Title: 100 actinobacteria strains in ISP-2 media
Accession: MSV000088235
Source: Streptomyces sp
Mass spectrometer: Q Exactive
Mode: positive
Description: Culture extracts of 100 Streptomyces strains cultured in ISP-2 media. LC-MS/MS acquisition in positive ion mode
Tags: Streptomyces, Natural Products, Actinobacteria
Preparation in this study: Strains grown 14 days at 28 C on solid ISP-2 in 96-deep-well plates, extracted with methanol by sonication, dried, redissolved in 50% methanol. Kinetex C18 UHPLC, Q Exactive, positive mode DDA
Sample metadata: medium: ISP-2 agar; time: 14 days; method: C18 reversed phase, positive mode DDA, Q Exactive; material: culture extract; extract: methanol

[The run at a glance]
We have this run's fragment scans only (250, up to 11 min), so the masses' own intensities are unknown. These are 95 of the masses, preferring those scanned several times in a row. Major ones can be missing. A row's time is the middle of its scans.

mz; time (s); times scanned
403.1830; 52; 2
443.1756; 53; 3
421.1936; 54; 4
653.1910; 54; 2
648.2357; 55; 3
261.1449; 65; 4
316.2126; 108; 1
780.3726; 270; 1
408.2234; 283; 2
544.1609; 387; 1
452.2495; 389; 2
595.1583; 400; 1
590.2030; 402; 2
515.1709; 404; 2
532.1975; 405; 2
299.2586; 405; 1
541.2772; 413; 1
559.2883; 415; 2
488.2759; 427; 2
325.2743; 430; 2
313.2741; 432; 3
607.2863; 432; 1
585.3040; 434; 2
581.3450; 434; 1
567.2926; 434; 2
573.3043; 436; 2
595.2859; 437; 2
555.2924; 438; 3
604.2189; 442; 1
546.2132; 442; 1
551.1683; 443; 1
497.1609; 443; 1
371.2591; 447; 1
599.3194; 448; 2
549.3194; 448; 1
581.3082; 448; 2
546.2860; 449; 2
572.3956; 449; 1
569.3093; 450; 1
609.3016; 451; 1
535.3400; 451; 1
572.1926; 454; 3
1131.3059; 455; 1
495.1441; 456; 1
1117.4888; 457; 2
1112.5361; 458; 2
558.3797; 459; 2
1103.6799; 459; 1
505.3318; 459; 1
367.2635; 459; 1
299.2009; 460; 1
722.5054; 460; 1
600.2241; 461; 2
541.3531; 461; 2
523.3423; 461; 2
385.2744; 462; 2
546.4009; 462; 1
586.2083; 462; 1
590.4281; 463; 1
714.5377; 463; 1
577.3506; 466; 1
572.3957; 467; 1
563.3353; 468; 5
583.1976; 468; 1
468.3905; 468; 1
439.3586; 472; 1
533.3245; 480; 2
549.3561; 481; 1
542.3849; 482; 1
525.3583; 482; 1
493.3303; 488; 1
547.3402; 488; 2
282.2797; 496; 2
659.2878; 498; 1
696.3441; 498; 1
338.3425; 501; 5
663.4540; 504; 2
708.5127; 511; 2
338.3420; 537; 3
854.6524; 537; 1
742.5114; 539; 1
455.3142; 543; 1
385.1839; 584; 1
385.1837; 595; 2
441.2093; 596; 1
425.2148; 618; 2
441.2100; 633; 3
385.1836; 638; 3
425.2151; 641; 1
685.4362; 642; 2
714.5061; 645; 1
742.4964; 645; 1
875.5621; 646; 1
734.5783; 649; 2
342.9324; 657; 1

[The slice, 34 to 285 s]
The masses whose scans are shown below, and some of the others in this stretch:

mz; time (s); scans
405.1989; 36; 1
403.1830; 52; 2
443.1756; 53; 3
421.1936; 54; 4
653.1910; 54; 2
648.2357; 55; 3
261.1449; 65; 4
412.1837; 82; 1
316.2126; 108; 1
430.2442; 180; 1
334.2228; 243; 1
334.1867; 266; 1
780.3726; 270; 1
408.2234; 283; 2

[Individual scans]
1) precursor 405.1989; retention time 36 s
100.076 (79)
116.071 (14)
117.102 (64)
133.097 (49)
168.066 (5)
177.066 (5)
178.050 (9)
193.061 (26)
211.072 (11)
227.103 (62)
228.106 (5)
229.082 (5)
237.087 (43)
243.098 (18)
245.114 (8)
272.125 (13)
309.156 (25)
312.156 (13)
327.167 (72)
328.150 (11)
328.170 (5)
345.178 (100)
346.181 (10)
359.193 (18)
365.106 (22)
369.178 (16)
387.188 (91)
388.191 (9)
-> Ion C16H29N4O8+, likely [M+H]+ of C16H28N4O8; structure open. (p = 0.99). Likely class: Fatty Acyls.
Structure candidates for C16H28N4O8 [M+H]+, most likely first: CC(=O)NCCCNC(=O)CC(O)(CC(=O)NCCCN(O)C(C)=O)C(=O)O (47%) | not listed (53%)
Peaks: 100.076 C5H10NO+ | 116.071 C5H10NO2+ | 117.102 C5H13N2O+ | 133.097 C5H13N2O2+ | 168.066 C8H10NO3+ | 177.066 C9H9N2O2+ | 178.050 C9H8NO3+ | 193.061 C9H9N2O3+ | 211.072 C9H11N2O4+ | 227.103 C10H15N2O4+ | 229.082 C9H13N2O5+ | 243.098 C10H15N2O5+ | 245.114 C10H17N2O5+ | 272.125 C11H18N3O5+ | 309.156 C14H21N4O4+ | 312.156 C14H22N3O5+ (loss of C2H7NO3) | 327.167 C14H23N4O5+ (loss of C2H6O3) | 328.150 C14H22N3O6+ (loss of C2H7NO2) | 345.178 C14H25N4O6+ (loss of C2H4O2) | 359.193 C15H27N4O6+ (loss of CH2O2) | 369.178 C16H25N4O6+ (loss of 2 H2O) | 387.188 C16H27N4O7+ (loss of H2O)

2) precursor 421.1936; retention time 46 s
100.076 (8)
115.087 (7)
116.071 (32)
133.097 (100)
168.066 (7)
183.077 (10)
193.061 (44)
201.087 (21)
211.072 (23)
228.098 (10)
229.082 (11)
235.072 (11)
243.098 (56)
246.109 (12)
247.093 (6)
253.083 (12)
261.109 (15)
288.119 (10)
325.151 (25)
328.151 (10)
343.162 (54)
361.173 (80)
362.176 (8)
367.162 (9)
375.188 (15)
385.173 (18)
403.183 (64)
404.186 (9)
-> Formula C16H28N4O9, ion [M+H]+. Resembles Schizokinen (CC(=O)N(O)CCCNC(=O)CC(O)(CC(=O)NCCCN(O)C(C)=O)C(=O)O) but not peak for peak; possibly an isomer.
Peaks: 100.076 C5H10NO+ | 115.087 C5H11N2O+ | 116.071 C5H10NO2+ | 133.097 C5H13N2O2+ | 168.066 C8H10NO3+ | 183.077 C8H11N2O3+ | 193.061 C9H9N2O3+ | 201.087 C8H13N2O4+ | 211.072 C9H11N2O4+ | 228.098 C9H14N3O4+ | 229.082 C9H13N2O5+ | 243.098 C10H15N2O5+ | 246.109 C9H16N3O5+ | 247.093 C9H15N2O6+ | 261.109 C10H17N2O6+ | 325.151 C14H21N4O5+ | 328.151 C14H22N3O6+ (loss of C2H7NO3) | 343.162 C14H23N4O6+ (loss of C2H6O3) | 361.173 C14H25N4O7+ (loss of C2H4O2) | 403.183 C16H27N4O8+ (loss of H2O)

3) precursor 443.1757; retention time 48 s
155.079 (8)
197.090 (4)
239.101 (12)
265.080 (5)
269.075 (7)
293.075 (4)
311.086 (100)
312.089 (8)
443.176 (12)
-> Appears at about the same time as scan 2, and the two masses fit one molecule, C16H28N4O9, as [M+H]+ there and [M+Na]+ here. [M+Na]+ of C16H28N4O9, probably Schizokinen, CC(=O)N(O)CCCNC(=O)CC(O)(CC(=O)NCCCN(O)C(C)=O)C(=O)O. (p = 0.72).
Structure candidates for C16H28N4O9 [M+Na]+, most likely first: Schizokinen, CC(=O)N(O)CCCNC(=O)CC(O)(CC(=O)NCCCN(O)C(C)=O)C(=O)O (72%) | CC(CCN(O)C=O)NC(=O)CC(O)(CC(=O)NC(C)CCN(O)C=O)C(=O)O (6%) | not listed (22%)
Peaks: 155.079 C5H12N2NaO2+ | 239.101 C9H16N2NaO4+ | 265.080 C10H14N2NaO5+ | 269.075 C9H14N2NaO6+ | 311.086 C11H16N2NaO7+ | 443.176 precursor

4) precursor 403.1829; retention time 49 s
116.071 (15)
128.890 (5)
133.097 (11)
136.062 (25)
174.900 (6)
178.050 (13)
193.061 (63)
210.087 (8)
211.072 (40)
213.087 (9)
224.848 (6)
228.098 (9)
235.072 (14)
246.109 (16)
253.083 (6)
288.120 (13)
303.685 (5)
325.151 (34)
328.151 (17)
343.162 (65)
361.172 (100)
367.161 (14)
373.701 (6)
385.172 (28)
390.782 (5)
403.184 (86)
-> Appears at about the same time as scan 2, and the two masses fit one molecule, C16H28N4O9, as [M+H]+ there and [M+H-H2O]+ here. That would make the ion C16H27N4O8+.
Peaks: 116.071 C5H10NO2+ | 133.097 C5H13N2O2+ | 178.050 C9H8NO3+ | 193.061 C9H9N2O3+ | 210.087 C9H12N3O3+ | 211.072 C9H11N2O4+ | 213.087 C9H13N2O4+ | 228.098 C9H14N3O4+ | 246.109 C9H16N3O5+ | 253.083 C11H13N2O5+ | 288.120 C11H18N3O6+ | 325.151 C14H21N4O5+ (loss of C2H6O3) | 328.151 C14H22N3O6+ (loss of C2H5NO2) | 343.162 C14H23N4O6+ (loss of C2H4O2) | 361.172 C14H25N4O7+ (loss of C2H2O) | 367.161 C16H23N4O6+ (loss of 2 H2O) | 385.172 C16H25N4O7+ (loss of H2O) | 403.184 precursor

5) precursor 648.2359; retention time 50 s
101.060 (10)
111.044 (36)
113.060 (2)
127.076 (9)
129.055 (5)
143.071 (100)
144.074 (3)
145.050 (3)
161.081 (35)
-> Ranked ion formulas (unconfirmed): C24H42NO19+, score 0.83. If C24H42NO19+: fragment formulas: 161.081 C7H13O4+, 143.071 C7H11O3+, 129.055 C6H9O3+, 127.076 C7H11O2+, 111.044 C6H7O2+, 101.060 C5H9O2+.

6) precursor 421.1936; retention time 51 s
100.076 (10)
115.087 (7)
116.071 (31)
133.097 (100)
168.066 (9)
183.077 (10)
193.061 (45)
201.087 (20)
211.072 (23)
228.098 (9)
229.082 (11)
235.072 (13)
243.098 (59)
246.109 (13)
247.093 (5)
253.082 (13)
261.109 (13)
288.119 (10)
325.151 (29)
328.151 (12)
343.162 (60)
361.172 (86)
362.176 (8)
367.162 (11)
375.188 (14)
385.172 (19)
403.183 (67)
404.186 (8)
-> Comes out with scan 3, and the two masses fit one molecule, C16H28N4O9, as [M+Na]+ there and [M+H]+ here. Formula C16H28N4O9, ion [M+H]+. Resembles Schizokinen (CC(=O)N(O)CCCNC(=O)CC(O)(CC(=O)NCCCN(O)C(C)=O)C(=O)O) but not peak for peak; possibly an isomer.
Peaks: 100.076 C5H10NO+ | 115.087 C5H11N2O+ | 116.071 C5H10NO2+ | 133.097 C5H13N2O2+ | 168.066 C8H10NO3+ | 183.077 C8H11N2O3+ | 193.061 C9H9N2O3+ | 201.087 C8H13N2O4+ | 211.072 C9H11N2O4+ | 228.098 C9H14N3O4+ | 229.082 C9H13N2O5+ | 243.098 C10H15N2O5+ | 246.109 C9H16N3O5+ | 247.093 C9H15N2O6+ | 261.109 C10H17N2O6+ | 325.151 C14H21N4O5+ | 328.151 C14H22N3O6+ (loss of C2H7NO3) | 343.162 C14H23N4O6+ (loss of C2H6O3) | 361.172 C14H25N4O7+ (loss of C2H4O2) | 403.183 C16H27N4O8+ (loss of H2O)

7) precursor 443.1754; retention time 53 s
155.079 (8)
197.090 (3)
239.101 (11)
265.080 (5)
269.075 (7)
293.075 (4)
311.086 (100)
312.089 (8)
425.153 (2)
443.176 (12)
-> Comes out with scan 2, and together they fit one molecule, C16H28N4O9, as [M+H]+ there and [M+Na]+ here. [M+Na]+ of C16H28N4O9, probably Schizokinen, CC(=O)N(O)CCCNC(=O)CC(O)(CC(=O)NCCCN(O)C(C)=O)C(=O)O. (p = 0.72). Likely class: Fatty Acyls.
Structure candidates for C16H28N4O9 [M+Na]+, most likely first: Schizokinen, CC(=O)N(O)CCCNC(=O)CC(O)(CC(=O)NCCCN(O)C(C)=O)C(=O)O (72%) | CC(CCN(O)C=O)NC(=O)CC(O)(CC(=O)NC(C)CCN(O)C=O)C(=O)O (6%) | not listed (22%)
Peaks: 155.079 C5H12N2NaO2+ | 239.101 C9H16N2NaO4+ | 265.080 C10H14N2NaO5+ | 269.075 C9H14N2NaO6+ | 293.075 C11H14N2NaO6+ | 311.086 C11H16N2NaO7+ | 443.176 precursor

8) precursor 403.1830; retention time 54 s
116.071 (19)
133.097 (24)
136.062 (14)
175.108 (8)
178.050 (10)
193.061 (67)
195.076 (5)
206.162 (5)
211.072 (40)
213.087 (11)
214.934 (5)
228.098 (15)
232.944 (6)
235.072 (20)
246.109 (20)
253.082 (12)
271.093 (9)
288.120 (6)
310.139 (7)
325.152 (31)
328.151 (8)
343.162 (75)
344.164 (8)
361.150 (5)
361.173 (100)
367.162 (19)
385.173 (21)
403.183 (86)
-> Comes out with scan 2, and the two masses fit one molecule, C16H28N4O9, as [M+H]+ there and [M+H-H2O]+ here. The ion is then C16H27N4O8+.
Peaks: 116.071 C5H10NO2+ | 133.097 C5H13N2O2+ | 175.108 C7H15N2O3+ | 178.050 C9H8NO3+ | 193.061 C9H9N2O3+ | 195.076 C9H11N2O3+ | 211.072 C9H11N2O4+ | 213.087 C9H13N2O4+ | 228.098 C9H14N3O4+ | 246.109 C9H16N3O5+ | 253.082 C11H13N2O5+ | 271.093 C11H15N2O6+ | 288.120 C11H18N3O6+ | 310.139 C14H20N3O5+ (loss of C2H7NO3) | 325.152 C14H21N4O5+ (loss of C2H6O3) | 328.151 C14H22N3O6+ (loss of C2H5NO2) | 343.162 C14H23N4O6+ (loss of C2H4O2) | 361.173 C14H25N4O7+ (loss of C2H2O) | 367.162 C16H23N4O6+ (loss of 2 H2O) | 385.173 C16H25N4O7+ (loss of H2O) | 403.183 precursor

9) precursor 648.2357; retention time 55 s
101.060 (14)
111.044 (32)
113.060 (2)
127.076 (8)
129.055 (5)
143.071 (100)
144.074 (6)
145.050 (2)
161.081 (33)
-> Ranked ion formulas (unconfirmed): C24H42NO19+, score 0.83. If C24H42NO19+: peaks explained: 161.081 C7H13O4+, 143.071 C7H11O3+, 129.055 C6H9O3+, 127.076 C7H11O2+, 111.044 C6H7O2+, 101.060 C5H9O2+.

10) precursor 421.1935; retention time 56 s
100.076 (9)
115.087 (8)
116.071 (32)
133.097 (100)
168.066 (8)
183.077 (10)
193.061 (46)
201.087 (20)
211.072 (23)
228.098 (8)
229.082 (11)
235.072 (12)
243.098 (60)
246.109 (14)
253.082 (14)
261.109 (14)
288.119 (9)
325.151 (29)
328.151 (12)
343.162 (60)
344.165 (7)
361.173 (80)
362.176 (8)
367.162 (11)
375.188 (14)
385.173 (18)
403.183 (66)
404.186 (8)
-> Appears at about the same time as scan 3, and the two masses fit one molecule, C16H28N4O9, as [M+Na]+ there and [M+H]+ here. [M+H]+ of C16H28N4O9. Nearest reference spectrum Schizokinen, C(=O)(O)C(O)(CC(=O)NCCCN(O)C(C)=O)CC(=O)NCCCN(O)C(C)=O; the fit is partial, so an isomer is as likely.
Peaks: 100.076 C5H10NO+ | 115.087 C5H11N2O+ | 116.071 C5H10NO2+ | 133.097 C5H13N2O2+ | 168.066 C8H10NO3+ | 183.077 C8H11N2O3+ | 193.061 C9H9N2O3+ | 201.087 C8H13N2O4+ | 211.072 C9H11N2O4+ | 228.098 C9H14N3O4+ | 229.082 C9H13N2O5+ | 243.098 C10H15N2O5+ | 246.109 C9H16N3O5+ | 261.109 C10H17N2O6+ | 325.151 C14H21N4O5+ | 328.151 C14H22N3O6+ (loss of C2H7NO3) | 343.162 C14H23N4O6+ (loss of C2H6O3) | 361.173 C14H25N4O7+ (loss of C2H4O2) | 403.183 C16H27N4O8+ (loss of H2O)

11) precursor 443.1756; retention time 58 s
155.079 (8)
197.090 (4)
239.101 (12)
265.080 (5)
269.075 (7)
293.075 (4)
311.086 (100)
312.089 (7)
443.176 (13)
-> Elutes with scan 2, and the two masses fit one molecule, C16H28N4O9, as [M+H]+ there and [M+Na]+ here. [M+Na]+ of C16H28N4O9, probably Schizokinen, CC(=O)N(O)CCCNC(=O)CC(O)(CC(=O)NCCCN(O)C(C)=O)C(=O)O. (p = 0.72). Likely class: Fatty Acyls.
Structure candidates for C16H28N4O9 [M+Na]+, most likely first: Schizokinen, CC(=O)N(O)CCCNC(=O)CC(O)(CC(=O)NCCCN(O)C(C)=O)C(=O)O (72%) | CC(CCN(O)C=O)NC(=O)CC(O)(CC(=O)NC(C)CCN(O)C=O)C(=O)O (6%) | not listed (22%)
Peaks: 155.079 C5H12N2NaO2+ | 197.090 C7H14N2NaO3+ | 239.101 C9H16N2NaO4+ | 265.080 C10H14N2NaO5+ | 269.075 C9H14N2NaO6+ | 443.176 precursor

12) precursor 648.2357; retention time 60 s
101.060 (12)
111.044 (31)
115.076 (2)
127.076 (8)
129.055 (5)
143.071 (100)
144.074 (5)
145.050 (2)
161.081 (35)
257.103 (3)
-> Ranked ion formulas (unconfirmed): C24H42NO19+, score 0.78. If C24H42NO19+: fragments: 161.081 C7H13O4+, 143.071 C7H11O3+, 129.055 C6H9O3+, 127.076 C7H11O2+, 111.044 C6H7O2+, 101.060 C5H9O2+.

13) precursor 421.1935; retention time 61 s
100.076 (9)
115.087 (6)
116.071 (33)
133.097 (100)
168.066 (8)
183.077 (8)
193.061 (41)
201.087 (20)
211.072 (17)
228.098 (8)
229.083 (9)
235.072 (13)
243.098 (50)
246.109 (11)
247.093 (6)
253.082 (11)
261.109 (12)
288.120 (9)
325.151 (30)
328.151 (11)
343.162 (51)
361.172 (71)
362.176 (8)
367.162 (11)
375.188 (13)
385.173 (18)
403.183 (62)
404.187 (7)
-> This mass peaks at the same time as that of scan 3, and together they fit one molecule, C16H28N4O9, as [M+Na]+ there and [M+H]+ here. C16H28N4O9, [M+H]+: Schizokinen or an isomer (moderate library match). CC(=O)N(O)CCCNC(=O)CC(O)(CC(=O)NCCCN(O)C(C)=O)C(=O)O.
Peaks: 100.076 C5H10NO+ | 115.087 C5H11N2O+ | 116.071 C5H10NO2+ | 133.097 C5H13N2O2+ | 168.066 C8H10NO3+ | 183.077 C8H11N2O3+ | 193.061 C9H9N2O3+ | 201.087 C8H13N2O4+ | 211.072 C9H11N2O4+ | 228.098 C9H14N3O4+ | 229.083 C9H13N2O5+ | 243.098 C10H15N2O5+ | 246.109 C9H16N3O5+ | 247.093 C9H15N2O6+ | 261.109 C10H17N2O6+ | 325.151 C14H21N4O5+ | 328.151 C14H22N3O6+ (loss of C2H7NO3) | 343.162 C14H23N4O6+ (loss of C2H6O3) | 361.172 C14H25N4O7+ (loss of C2H4O2) | 403.183 C16H27N4O8+ (loss of H2O)

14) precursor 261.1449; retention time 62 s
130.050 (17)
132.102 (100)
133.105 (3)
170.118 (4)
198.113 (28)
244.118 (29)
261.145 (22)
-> [M+H]+ of C11H20N2O5; a weak lead is gamma-Glutamylleucine, CC(C)CC(NC(=O)CCC(N)C(=O)O)C(=O)O or something close to it. (p = 0.67). Likely class: Carboxylic acids and derivatives.
Peaks: 130.050 C5H8NO3+ | 132.102 C6H14NO2+ | 198.113 C10H16NO3+ (loss of CH5NO2) | 244.118 C11H18NO5+ (loss of NH3) | 261.145 precursor

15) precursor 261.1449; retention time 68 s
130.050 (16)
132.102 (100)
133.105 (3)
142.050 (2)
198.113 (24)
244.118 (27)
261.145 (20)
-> [M+H]+ of C11H20N2O5; a weak lead is gamma-Glutamylleucine, CC(C)CC(NC(=O)CCC(N)C(=O)O)C(=O)O or something close to it. (p = 0.67).
Peaks: 130.050 C5H8NO3+ | 132.102 C6H14NO2+ | 198.113 C10H16NO3+ (loss of CH5NO2) | 244.118 C11H18NO5+ (loss of NH3) | 261.145 precursor

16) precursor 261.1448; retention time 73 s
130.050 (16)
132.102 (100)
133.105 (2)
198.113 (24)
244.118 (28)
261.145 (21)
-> [M+H]+ of C11H20N2O5; a weak lead is gamma-Glutamylleucine, CC(C)CC(NC(=O)CCC(N)C(=O)O)C(=O)O or something close to it. (p = 0.67).
Peaks: 130.050 C5H8NO3+ | 132.102 C6H14NO2+ | 198.113 C10H16NO3+ (loss of CH5NO2) | 244.118 C11H18NO5+ (loss of NH3) | 261.145 precursor

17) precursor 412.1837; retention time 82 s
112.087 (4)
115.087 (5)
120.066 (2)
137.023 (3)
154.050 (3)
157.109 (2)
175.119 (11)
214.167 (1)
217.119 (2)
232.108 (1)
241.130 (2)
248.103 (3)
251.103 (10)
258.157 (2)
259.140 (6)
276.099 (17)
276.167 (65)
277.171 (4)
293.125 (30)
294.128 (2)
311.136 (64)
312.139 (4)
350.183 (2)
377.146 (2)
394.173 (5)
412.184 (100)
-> Ion C17H26N5O7+, likely [M+H]+ of C17H25N5O7; structure open. (p = 1.00).
Structure candidates for C17H25N5O7 [M+H]+, most likely first: Benarthin, CC(O)C(NC(=O)C(CCCNC(=N)N)NC(=O)c1cccc(O)c1O)C(=O)O (47%) | not listed (53%)
Peaks: 112.087 C5H10N3+ | 115.087 C5H11N2O+ | 137.023 C7H5O3+ | 154.050 C7H8NO3+ | 175.119 C6H15N4O2+ | 248.103 C12H14N3O3+ | 251.103 C12H15N2O4+ | 259.140 C10H19N4O4+ | 276.099 C13H14N3O4+ | 276.167 C10H22N5O4+ | 293.125 C13H17N4O4+ | 311.136 C13H19N4O5+ | 394.173 C17H24N5O6+ (loss of H2O) | 412.184 precursor

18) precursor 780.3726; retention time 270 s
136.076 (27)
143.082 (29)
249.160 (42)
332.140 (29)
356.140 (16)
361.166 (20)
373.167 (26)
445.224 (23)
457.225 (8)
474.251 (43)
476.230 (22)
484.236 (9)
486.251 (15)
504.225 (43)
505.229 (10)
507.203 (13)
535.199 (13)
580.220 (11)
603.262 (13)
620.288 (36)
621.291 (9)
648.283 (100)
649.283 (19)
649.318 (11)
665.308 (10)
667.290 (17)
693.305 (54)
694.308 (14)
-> Ion C42H50N7O8+, likely [M+H]+ of C42H49N7O8; structure open. (p = 0.79).
Peaks: 136.076 C8H10NO+ | 143.082 C6H11N2O2+ | 249.160 C14H21N2O2+ | 332.140 C20H18N3O2+ | 356.140 C22H18N3O2+ | 373.167 C22H21N4O2+ | 504.225 C27H30N5O5+ | 535.199 C31H27N4O5+ | 580.220 C32H30N5O6+ | 648.283 C37H38N5O6+ | 649.283 C41H37N4O4+ | 693.305 C38H41N6O7+ (loss of C4H9NO)

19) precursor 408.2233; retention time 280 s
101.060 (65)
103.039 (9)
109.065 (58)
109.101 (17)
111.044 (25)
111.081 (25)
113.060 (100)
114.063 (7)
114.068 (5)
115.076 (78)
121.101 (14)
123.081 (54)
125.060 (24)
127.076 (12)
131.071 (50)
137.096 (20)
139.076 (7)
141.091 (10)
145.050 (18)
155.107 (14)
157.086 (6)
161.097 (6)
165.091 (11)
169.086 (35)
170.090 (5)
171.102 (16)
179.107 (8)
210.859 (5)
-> Ion C18H34NO9+, likely [M+NH4]+ of C18H30O9; structure open. (p = 0.76).
Peaks: 101.060 C5H9O2+ | 103.039 C4H7O3+ | 109.065 C7H9O+ | 109.101 C8H13+ | 111.044 C6H7O2+ | 111.081 C7H11O+ | 113.060 C6H9O2+ | 115.076 C6H11O2+ | 121.101 C9H13+ | 125.060 C7H9O2+ | 127.076 C7H11O2+ | 131.071 C6H11O3+ | 137.096 C9H13O+ | 139.076 C8H11O2+ | 141.091 C8H13O2+ | 145.050 C6H9O4+ | 155.107 C9H15O2+ | 157.086 C8H13O3+ | 161.097 C11H13O+ | 165.091 C10H13O2+ | 169.086 C9H13O3+ | 171.102 C9H15O3+ | 179.107 C11H15O2+

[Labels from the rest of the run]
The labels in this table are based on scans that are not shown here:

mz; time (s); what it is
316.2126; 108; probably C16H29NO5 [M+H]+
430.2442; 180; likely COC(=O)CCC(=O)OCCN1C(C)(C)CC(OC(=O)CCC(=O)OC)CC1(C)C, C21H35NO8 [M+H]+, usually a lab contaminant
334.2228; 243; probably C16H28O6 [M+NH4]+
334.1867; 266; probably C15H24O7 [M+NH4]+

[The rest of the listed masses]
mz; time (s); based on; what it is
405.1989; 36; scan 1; probably C16H28N4O8 [M+H]+
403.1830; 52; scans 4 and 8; probably C16H26N4O8 [M+H]+
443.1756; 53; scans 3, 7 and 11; likely Schizokinen, C16H28N4O9 [M+Na]+
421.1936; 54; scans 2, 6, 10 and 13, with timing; probably [M+H]+ of the molecule that gives 443.1756 (likely Schizokinen)
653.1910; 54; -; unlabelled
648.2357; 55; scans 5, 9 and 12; unlabelled
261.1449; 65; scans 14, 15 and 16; tentatively gamma-Glutamylleucine or an isomer, C11H20N2O5 [M+H]+
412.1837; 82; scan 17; probably C17H25N5O7 [M+H]+
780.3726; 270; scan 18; probably C42H49N7O8 [M+H]+
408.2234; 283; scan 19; probably C18H30O9 [M+NH4]+

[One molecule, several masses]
- At 53 s, 2 masses probably come from one molecule, likely Schizokinen (C16H28N4O9): 443.1756 [M+Na]+ and 421.1936 [M+H]+.